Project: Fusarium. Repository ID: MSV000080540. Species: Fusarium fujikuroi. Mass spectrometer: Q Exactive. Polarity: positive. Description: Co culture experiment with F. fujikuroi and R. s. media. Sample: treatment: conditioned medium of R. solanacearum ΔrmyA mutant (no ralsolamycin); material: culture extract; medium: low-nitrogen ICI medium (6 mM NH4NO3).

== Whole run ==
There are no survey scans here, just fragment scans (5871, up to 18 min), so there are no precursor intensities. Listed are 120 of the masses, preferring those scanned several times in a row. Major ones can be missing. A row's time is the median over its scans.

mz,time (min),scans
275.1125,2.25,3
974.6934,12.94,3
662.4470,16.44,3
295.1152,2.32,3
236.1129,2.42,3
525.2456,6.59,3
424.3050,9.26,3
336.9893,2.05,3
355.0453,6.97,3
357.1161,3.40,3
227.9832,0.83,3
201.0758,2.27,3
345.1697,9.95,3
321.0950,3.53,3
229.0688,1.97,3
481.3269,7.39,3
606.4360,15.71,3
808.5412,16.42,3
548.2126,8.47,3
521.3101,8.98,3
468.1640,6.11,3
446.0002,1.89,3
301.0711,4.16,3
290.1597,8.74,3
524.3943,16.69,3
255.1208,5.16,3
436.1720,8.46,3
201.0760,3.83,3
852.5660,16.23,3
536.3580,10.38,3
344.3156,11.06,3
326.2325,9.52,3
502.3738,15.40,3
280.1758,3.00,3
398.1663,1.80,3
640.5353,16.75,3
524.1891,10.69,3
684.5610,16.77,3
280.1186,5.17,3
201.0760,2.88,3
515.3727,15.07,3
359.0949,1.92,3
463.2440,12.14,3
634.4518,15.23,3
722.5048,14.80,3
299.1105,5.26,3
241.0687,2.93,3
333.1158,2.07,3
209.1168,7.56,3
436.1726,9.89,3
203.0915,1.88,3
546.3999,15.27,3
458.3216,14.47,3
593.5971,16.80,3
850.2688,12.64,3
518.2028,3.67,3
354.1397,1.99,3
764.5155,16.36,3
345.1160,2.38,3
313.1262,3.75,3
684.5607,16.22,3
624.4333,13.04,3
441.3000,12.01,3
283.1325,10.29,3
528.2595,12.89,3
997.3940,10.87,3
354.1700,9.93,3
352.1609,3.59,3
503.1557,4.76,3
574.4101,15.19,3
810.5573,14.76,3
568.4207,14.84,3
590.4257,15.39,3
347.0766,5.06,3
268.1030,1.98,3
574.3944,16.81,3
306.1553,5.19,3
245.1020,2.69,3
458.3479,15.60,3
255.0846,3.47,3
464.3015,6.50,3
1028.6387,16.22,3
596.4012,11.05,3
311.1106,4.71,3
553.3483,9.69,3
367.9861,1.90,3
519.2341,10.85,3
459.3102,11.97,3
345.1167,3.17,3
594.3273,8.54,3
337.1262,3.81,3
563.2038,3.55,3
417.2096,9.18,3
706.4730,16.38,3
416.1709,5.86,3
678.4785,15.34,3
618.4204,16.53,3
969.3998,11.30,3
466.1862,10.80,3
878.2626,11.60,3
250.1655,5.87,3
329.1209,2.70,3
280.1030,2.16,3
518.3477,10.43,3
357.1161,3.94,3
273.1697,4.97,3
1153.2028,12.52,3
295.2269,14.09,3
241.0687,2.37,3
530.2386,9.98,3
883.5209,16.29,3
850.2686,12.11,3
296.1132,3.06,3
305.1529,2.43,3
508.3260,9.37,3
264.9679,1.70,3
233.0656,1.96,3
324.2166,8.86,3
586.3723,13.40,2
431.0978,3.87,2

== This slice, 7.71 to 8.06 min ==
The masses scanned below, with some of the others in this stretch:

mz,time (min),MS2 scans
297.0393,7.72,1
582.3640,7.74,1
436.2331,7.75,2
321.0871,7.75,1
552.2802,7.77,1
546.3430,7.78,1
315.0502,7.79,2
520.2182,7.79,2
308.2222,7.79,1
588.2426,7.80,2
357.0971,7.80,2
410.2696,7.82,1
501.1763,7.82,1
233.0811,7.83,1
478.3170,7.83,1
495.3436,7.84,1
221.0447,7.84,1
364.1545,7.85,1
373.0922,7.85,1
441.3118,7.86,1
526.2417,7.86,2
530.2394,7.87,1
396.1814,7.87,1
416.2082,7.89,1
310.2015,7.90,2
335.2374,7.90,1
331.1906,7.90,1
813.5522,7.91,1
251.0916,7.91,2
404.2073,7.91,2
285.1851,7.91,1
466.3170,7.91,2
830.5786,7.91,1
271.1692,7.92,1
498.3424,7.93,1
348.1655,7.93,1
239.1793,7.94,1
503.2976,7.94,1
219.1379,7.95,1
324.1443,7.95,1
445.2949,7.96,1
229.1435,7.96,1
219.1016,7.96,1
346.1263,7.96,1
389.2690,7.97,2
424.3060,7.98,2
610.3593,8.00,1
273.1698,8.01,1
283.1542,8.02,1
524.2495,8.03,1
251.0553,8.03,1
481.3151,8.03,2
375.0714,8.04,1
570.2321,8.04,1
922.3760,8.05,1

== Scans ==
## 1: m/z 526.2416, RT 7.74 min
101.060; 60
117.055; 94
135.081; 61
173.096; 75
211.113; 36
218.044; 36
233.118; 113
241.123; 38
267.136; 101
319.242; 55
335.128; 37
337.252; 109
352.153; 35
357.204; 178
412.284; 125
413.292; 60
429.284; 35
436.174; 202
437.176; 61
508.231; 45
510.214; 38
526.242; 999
Formula candidates: C24H41KNO9+ 0.26. Losses from the precursor: H2O to 508.231. Small ions: 135.081 C9H11O+, 117.055 C5H9O3+, 101.060 C5H9O2+.

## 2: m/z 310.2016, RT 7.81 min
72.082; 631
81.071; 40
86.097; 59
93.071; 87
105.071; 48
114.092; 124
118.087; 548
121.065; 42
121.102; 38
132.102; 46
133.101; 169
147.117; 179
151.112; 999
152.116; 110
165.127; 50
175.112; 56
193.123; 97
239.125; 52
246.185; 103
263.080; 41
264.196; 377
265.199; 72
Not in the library, but it fragments like JA-L-Ile (CCC=CCC1C(=O)CCC1CC(=O)NC(C(=O)O)C(C)CC) offset by -14.0157 = -CH2. So [M+H]+ of C17H27NO4. Suggests one CH2 fewer (demethylated form or lower homolog). Treat the relationship as a lead only.
Assigned peaks:
264.196 = C16H26NO2+
246.185 = C16H24NO+
193.123 = C12H17O2+
175.112 = C12H15O+
165.127 = C11H17O+
151.112 = C10H15O+
147.117 = C11H15+
133.101 = C10H13+
132.102 = C6H14NO2+
121.102 = C9H13+
118.087 = C5H12NO2+
114.092 = C6H12NO+
105.071 = C8H9+
93.071 = C7H9+
86.097 = C5H12N+
81.071 = C6H9+
72.082 = C4H10N+

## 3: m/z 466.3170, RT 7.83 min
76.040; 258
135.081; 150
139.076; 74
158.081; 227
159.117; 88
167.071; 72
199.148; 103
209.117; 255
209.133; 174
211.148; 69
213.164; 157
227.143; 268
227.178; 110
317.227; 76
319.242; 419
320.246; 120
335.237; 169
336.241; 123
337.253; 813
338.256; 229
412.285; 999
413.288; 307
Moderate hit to glycocholic acid, CC(CCC(=O)NCC(=O)O)C1CCC2C3C(O)CC4CC(O)CCC4(C)C3CC(O)C12C; C26H43NO6 as [M+H]+. The formula is firmer than the structure. Compound class: Lipids and lipid-like molecules > Steroids and steroid derivatives.
Assigned peaks:
412.285 = C26H38NO3+
337.253 = C24H33O+
319.242 = C24H31+
227.143 = C16H19O+
213.164 = C16H21+
211.148 = C16H19+
209.133 = C16H17+
199.148 = C15H19+
159.117 = C12H15+
158.081 = C7H12NO3+
76.040 = C2H6NO2+

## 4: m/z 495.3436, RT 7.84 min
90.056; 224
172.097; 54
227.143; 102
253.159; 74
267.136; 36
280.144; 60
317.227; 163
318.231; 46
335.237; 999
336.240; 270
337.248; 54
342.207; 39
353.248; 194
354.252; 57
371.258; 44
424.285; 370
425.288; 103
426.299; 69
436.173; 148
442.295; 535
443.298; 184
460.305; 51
Ion C27H47N2O6+, likely [M+NH4]+ of C27H43NO6; structure open. (p = 0.97). Likely class: Steroids and steroid derivatives.
Assigned peaks:
460.305 = C27H42NO5+
442.295 = C27H40NO4+
424.285 = C27H38NO3+
371.258 = C24H35O3+
353.248 = C24H33O2+
337.248 = C19H33N2O3+
335.237 = C24H31O+
317.227 = C24H29+
253.159 = C18H21O+
227.143 = C16H19O+
172.097 = C8H14NO3+
90.056 = C3H8NO2+

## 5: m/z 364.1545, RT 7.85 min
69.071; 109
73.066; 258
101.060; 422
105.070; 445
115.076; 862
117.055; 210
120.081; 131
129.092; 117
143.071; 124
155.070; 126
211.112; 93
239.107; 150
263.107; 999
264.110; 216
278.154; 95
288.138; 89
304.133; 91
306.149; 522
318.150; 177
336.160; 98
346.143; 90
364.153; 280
Ion formula probably C22H22NO4+. (p = 0.90).
Assigned peaks:
364.153 = precursor
336.160 = C21H22NO3+
318.150 = C21H20NO2+
306.149 = C20H20NO2+
304.133 = C20H18NO2+
288.138 = C20H18NO+
278.154 = C19H20NO+
263.107 = C18H15O2+
239.107 = C16H15O2+
211.112 = C15H15O+
155.070 = C8H11O3+
143.071 = C7H11O3+
129.092 = C7H13O2+
120.081 = C8H10N+
117.055 = C5H9O3+
115.076 = C6H11O2+
105.070 = C8H9+
101.060 = C5H9O2+
73.066 = C4H9O+
69.071 = C5H9+

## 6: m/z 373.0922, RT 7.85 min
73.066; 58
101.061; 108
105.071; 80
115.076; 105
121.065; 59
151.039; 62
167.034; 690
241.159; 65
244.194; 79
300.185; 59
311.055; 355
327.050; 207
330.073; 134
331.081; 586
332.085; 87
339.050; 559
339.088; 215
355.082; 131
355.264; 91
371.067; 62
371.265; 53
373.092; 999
Level 4: C19H16O8 | [M+H]+.
Assigned peaks:
373.092 = precursor
355.082 = C19H15O7+
339.050 = C18H11O7+
331.081 = C17H15O7+
327.050 = C17H11O7+
311.055 = C17H11O6+
167.034 = C8H7O4+
151.039 = C8H7O3+
121.065 = C8H9O+
105.071 = C8H9+
101.061 = C5H9O2+
73.066 = C4H9O+

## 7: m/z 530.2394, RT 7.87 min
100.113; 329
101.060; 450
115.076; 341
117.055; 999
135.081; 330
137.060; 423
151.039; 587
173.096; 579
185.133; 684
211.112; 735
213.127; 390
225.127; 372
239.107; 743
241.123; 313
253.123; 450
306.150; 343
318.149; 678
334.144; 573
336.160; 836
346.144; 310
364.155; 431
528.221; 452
Formula candidates: C28H36NO9+ 0.49. Small ions: 135.081 C9H11O+, 117.055 C5H9O3+, 115.076 C6H11O2+, 101.060 C5H9O2+, 100.113 C6H14N+.

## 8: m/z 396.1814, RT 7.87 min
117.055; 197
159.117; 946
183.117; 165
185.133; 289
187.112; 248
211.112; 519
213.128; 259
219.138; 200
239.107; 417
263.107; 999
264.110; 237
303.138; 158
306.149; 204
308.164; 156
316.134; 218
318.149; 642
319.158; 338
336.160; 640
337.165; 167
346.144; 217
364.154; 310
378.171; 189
Ion formula C23H26NO5+; adduct and structure open. (p = 0.98).
Assigned peaks:
378.171 = C23H24NO4+
364.154 = C22H22NO4+
346.144 = C22H20NO3+
336.160 = C21H22NO3+
319.158 = C21H21NO2+•
318.149 = C21H20NO2+
316.134 = C21H18NO2+
306.149 = C20H20NO2+
303.138 = C21H19O2+
263.107 = C18H15O2+
239.107 = C16H15O2+
219.138 = C14H19O2+
213.128 = C15H17O+
211.112 = C15H15O+
187.112 = C13H15O+
185.133 = C14H17+
183.117 = C14H15+
159.117 = C12H15+
117.055 = C5H9O3+

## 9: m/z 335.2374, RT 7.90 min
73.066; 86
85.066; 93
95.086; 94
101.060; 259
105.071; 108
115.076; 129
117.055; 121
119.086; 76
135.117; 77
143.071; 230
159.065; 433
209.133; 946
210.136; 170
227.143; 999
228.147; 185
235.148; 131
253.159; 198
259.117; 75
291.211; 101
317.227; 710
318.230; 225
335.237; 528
Ion formula C24H31O+; adduct and structure open. Possibly formed in the source. (p = 0.97).
Assigned peaks:
335.237 = precursor
317.227 = C24H29+
291.211 = C22H27+
253.159 = C18H21O+
235.148 = C18H19+
227.143 = C16H19O+
209.133 = C16H17+
135.117 = C10H15+
119.086 = C9H11+
105.071 = C8H9+
95.086 = C7H11+
85.066 = C5H9O+
73.066 = C4H9O+

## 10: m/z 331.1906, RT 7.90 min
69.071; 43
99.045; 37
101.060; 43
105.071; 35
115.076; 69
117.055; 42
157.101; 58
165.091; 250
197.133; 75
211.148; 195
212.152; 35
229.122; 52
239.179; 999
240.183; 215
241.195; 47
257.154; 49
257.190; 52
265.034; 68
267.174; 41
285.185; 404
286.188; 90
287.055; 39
Ion formula C20H27O4+; adduct and structure open. (p = 1.00).
Assigned peaks:
285.185 = C19H25O2+
267.174 = C19H23O+
257.190 = C18H25O+
257.154 = C17H21O2+
241.195 = C18H25+
239.179 = C18H23+
229.122 = C15H17O2+
211.148 = C16H19+
197.133 = C15H17+
165.091 = C10H13O2+
157.101 = C12H13+
117.055 = C5H9O3+
115.076 = C6H11O2+
101.060 = C5H9O2+
69.071 = C5H9+

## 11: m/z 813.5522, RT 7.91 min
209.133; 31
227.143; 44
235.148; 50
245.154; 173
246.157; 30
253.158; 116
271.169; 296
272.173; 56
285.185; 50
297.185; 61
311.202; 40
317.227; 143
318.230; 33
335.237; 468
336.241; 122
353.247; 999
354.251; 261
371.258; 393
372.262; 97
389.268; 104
Ion formula C48H77O10+; adduct and structure open. (p = 1.00). Likely class: Steroids and steroid derivatives.
Assigned peaks:
389.268 = C24H37O4+
371.258 = C24H35O3+
353.247 = C24H33O2+
335.237 = C24H31O+
317.227 = C24H29+
311.202 = C21H27O2+
285.185 = C19H25O2+
271.169 = C18H23O2+
245.154 = C16H21O2+
235.148 = C18H19+
227.143 = C16H19O+

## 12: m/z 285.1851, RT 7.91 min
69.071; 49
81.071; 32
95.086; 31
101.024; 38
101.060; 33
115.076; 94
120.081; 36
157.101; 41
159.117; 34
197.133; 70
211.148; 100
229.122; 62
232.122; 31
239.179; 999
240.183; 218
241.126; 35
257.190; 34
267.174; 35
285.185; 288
Ion formula C19H25O2+; adduct and structure open. (p = 1.00).
Assigned peaks:
285.185 = precursor
239.179 = C18H23+
229.122 = C15H17O2+
211.148 = C16H19+
197.133 = C15H17+
157.101 = C12H13+
115.076 = C6H11O2+
69.071 = C5H9+

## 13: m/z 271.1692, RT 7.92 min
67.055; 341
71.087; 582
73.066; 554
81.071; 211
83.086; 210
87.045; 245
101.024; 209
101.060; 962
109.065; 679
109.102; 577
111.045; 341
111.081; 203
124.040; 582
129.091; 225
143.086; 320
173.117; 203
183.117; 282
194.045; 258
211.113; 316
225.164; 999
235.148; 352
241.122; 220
Ion formula C18H23O2+; adduct and structure open. (p = 0.96).
Assigned peaks:
241.122 = C16H17O2+
235.148 = C18H19+
225.164 = C17H21+
211.113 = C15H15O+
183.117 = C14H15+
143.086 = C11H11+
129.091 = C7H13O2+
111.081 = C7H11O+
111.045 = C6H7O2+
109.102 = C8H13+
109.065 = C7H9O+
101.060 = C5H9O2+
87.045 = C4H7O2+
83.086 = C6H11+
81.071 = C6H9+
73.066 = C4H9O+
71.087 = C5H11+
67.055 = C5H7+

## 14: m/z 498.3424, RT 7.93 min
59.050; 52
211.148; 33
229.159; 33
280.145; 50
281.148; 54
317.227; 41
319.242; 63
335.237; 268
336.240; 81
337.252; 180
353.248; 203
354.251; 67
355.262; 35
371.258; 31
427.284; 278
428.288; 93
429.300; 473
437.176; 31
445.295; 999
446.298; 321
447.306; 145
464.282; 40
Ion C27H48NO7+, likely [M+NH4]+ of C27H44O7; structure open. (p = 0.91). Likely class: Steroids and steroid derivatives.
Assigned peaks:
445.295 = C27H41O5+
427.284 = C27H39O4+
353.248 = C24H33O2+
337.252 = C24H33O+
335.237 = C24H31O+
319.242 = C24H31+
59.050 = C3H7O+
Chance of each structure for C27H44O7 [M+NH4]+:
CC(CCC(=O)OCC(O)CO)C1CCC2C3C(=O)CC4CC(O)CCC4(C)C3CC(O)C12C (in silico) (0.20)
other (0.80)

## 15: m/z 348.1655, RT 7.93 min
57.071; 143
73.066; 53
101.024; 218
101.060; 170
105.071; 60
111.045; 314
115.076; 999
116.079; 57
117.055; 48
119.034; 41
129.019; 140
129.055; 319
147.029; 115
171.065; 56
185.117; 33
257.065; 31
Ion formula probably C15H26NO8+. (p = 0.53).
Assigned peaks:
171.065 = C8H11O4+
147.029 = C5H7O5+
129.055 = C6H9O3+
129.019 = C5H5O4+
119.034 = C4H7O4+
117.055 = C5H9O3+
115.076 = C6H11O2+
111.045 = C6H7O2+
105.071 = C8H9+
101.060 = C5H9O2+
101.024 = C4H5O3+
73.066 = C4H9O+
57.071 = C4H9+

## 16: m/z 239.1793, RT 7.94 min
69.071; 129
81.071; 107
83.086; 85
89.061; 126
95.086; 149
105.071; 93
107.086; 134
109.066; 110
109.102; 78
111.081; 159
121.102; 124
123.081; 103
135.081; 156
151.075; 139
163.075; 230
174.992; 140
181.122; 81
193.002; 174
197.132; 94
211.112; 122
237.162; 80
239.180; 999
Ion formula C18H23+; adduct and structure open. Possibly formed in the source.

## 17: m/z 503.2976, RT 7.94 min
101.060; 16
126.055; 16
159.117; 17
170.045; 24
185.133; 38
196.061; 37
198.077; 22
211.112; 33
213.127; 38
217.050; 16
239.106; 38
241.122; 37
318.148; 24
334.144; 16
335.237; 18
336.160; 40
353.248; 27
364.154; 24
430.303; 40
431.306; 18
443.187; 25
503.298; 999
Elutes with scan 14, and the two masses fit one molecule, C27H44O7, as [M+NH4]+ there and [M+Na]+ here. That would make the ion C27H44NaO7+.
Assigned peaks:
503.298 = precursor
241.122 = C14H18NaO2+
239.106 = C16H15O2+
217.050 = C12H9O4+
213.127 = C15H17O+
211.112 = C15H15O+
185.133 = C14H17+
159.117 = C12H15+
101.060 = C5H9O2+

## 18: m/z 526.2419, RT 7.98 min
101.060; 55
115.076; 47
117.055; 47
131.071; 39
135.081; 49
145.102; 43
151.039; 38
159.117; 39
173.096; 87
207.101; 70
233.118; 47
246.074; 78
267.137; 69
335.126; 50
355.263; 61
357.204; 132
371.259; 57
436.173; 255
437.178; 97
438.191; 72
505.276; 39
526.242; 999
Small ions: 159.117 C12H15+, 145.102 C11H13+, 135.081 C9H11O+, 131.071 C6H11O3+, 117.055 C5H9O3+, 115.076 C6H11O2+, 101.060 C5H9O2+.

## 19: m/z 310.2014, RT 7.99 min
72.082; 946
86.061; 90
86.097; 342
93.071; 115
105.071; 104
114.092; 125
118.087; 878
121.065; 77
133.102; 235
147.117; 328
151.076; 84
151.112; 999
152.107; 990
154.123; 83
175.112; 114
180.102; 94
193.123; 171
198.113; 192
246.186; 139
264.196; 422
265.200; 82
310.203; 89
Ion C17H28NO4+, likely [M+H]+ of C17H27NO4; structure open. (p = 0.97).
Assigned peaks:
310.203 = precursor
264.196 = C16H26NO2+
246.186 = C16H24NO+
198.113 = C10H16NO3+
193.123 = C12H17O2+
180.102 = C10H14NO2+
175.112 = C12H15O+
154.123 = C9H16NO+
152.107 = C9H14NO+
151.112 = C10H15O+
151.076 = C9H11O2+
147.117 = C11H15+
133.102 = C10H13+
121.065 = C8H9O+
118.087 = C5H12NO2+
114.092 = C6H12NO+
105.071 = C8H9+
93.071 = C7H9+
86.097 = C5H12N+
86.061 = C4H8NO+
72.082 = C4H10N+

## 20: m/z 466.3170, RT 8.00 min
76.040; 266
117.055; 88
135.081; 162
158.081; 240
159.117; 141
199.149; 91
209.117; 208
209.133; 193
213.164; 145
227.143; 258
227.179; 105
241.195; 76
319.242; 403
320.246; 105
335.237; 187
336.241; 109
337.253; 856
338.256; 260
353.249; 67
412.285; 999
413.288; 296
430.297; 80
[M+H]+ of C26H43NO6. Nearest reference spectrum glycocholic acid, CC(CCC(=O)NCC(=O)O)C1CCC2C3C(O)CC4CC(O)CCC4(C)C3CC(O)C12C; the fit is partial, so an isomer is as likely.
Assigned peaks:
430.297 = C26H40NO4+
412.285 = C26H38NO3+
337.253 = C24H33O+
319.242 = C24H31+
227.143 = C16H19O+
213.164 = C16H21+
209.133 = C16H17+
199.149 = C15H19+
159.117 = C12H15+
158.081 = C7H12NO3+
76.040 = C2H6NO2+

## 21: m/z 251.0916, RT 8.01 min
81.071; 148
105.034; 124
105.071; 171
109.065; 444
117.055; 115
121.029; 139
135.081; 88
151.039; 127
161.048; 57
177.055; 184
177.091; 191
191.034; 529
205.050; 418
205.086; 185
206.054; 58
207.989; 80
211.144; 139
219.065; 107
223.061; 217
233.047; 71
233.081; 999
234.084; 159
Ion C13H15O5+, likely [M+H]+ of C13H14O5; structure open. (p = 0.95). Likely class: Isocoumarins and derivatives.
Assigned peaks:
233.081 = C13H13O4+
223.061 = C11H11O5+
219.065 = C12H11O4+
205.086 = C12H13O3+
205.050 = C11H9O4+
191.034 = C10H7O4+
177.091 = C11H13O2+
177.055 = C10H9O3+
151.039 = C8H7O3+
135.081 = C9H11O+
121.029 = C7H5O2+
117.055 = C5H9O3+
109.065 = C7H9O+
105.071 = C8H9+
105.034 = C7H5O+
81.071 = C6H9+
Chance of each structure for C13H14O5 [M+H]+:
Citrinin, CC1=C2C(=COC(C)C2C)C(=O)C(C(=O)O)=C1O (0.29)
COc1cc(O)c2c(=O)oc(CC(C)O)cc2c1 (0.22)
other (0.49)

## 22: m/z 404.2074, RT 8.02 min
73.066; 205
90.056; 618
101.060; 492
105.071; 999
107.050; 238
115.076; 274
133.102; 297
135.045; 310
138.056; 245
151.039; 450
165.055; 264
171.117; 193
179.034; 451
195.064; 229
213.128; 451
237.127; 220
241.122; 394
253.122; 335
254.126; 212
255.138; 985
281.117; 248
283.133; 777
Ion formula probably C22H30NO6+. (p = 0.60).
Assigned peaks:
283.133 = C18H19O3+
255.138 = C17H19O2+
253.122 = C17H17O2+
241.122 = C16H17O2+
237.127 = C17H17O+
213.128 = C15H17O+
179.034 = C9H7O4+
171.117 = C13H15+
165.055 = C9H9O3+
151.039 = C8H7O3+
138.056 = C7H8NO2+
135.045 = C8H7O2+
133.102 = C10H13+
115.076 = C6H11O2+
107.050 = C7H7O+
105.071 = C8H9+
101.060 = C5H9O2+
90.056 = C3H8NO2+
73.066 = C4H9O+

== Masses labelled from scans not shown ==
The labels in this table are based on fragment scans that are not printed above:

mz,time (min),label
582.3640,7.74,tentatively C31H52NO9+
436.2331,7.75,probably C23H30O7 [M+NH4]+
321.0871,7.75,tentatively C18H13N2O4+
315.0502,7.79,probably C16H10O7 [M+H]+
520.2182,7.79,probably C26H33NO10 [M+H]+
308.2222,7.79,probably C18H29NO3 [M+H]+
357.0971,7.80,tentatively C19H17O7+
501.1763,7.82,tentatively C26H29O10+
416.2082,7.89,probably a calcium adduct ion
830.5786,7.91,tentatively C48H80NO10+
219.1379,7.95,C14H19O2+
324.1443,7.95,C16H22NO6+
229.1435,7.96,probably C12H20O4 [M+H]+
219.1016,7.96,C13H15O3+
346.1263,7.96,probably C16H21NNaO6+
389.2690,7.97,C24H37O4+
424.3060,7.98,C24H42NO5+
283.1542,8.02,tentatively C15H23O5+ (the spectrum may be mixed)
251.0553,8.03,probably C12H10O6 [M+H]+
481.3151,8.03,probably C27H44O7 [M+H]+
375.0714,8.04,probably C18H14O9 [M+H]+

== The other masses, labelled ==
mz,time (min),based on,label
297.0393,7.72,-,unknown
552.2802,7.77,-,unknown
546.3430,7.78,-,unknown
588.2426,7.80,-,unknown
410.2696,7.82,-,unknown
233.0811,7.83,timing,probably [M+H-H2O]+ of the molecule that gives 251.0916 (C13H14O5)
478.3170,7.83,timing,probably [M+H]+ of the molecule that gives 495.3436 (C27H43NO6)
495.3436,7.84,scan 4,probably C27H43NO6 [M+NH4]+
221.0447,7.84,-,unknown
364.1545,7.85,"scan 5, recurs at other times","tentatively C22H22NO4+ (perhaps background, or a peak's tail)"
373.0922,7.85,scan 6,probably C19H16O8 [M+H]+
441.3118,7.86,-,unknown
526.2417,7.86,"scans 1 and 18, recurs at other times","unknown (perhaps background, or a peak's tail)"
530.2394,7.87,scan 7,unknown
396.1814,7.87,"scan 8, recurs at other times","C23H26NO5+ (perhaps background, or a peak's tail)"
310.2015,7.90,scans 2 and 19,probably C17H27NO4 [M+H]+
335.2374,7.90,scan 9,probably C24H31O+
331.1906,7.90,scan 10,C20H27O4+
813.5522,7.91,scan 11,C48H77O10+
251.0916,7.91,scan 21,probably C13H14O5 [M+H]+
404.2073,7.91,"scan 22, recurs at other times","tentatively C22H30NO6+ (perhaps background, or a peak's tail)"
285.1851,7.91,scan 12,C19H25O2+
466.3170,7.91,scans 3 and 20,"tentatively glycocholic acid or an isomer, C26H43NO6 [M+H]+"
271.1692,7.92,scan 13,C18H23O2+
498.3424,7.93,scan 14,probably C27H44O7 [M+NH4]+
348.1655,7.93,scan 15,tentatively C15H26NO8+
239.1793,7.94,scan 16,probably C18H23+
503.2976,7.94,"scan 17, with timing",probably [M+Na]+ of the molecule that gives 498.3424 (C27H44O7)
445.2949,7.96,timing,probably [M+H-2H2O]+ of the molecule that gives 498.3424 (C27H44O7)
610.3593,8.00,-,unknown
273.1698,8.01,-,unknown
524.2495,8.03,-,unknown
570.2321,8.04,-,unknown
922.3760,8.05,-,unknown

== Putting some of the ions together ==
- At 7.84 min, 2 masses probably come from one molecule, C27H43NO6: 495.3436 [M+NH4]+ and 478.3170 [M+H]+.
- At 7.91 min, 2 masses probably come from one molecule, C13H14O5: 251.0916 [M+H]+ and 233.0811 [M+H-H2O]+.
- At 7.93 min, 3 masses probably come from one molecule, C27H44O7: 498.3424 [M+NH4]+, 503.2976 [M+Na]+ and 445.2949 [M+H-2H2O]+.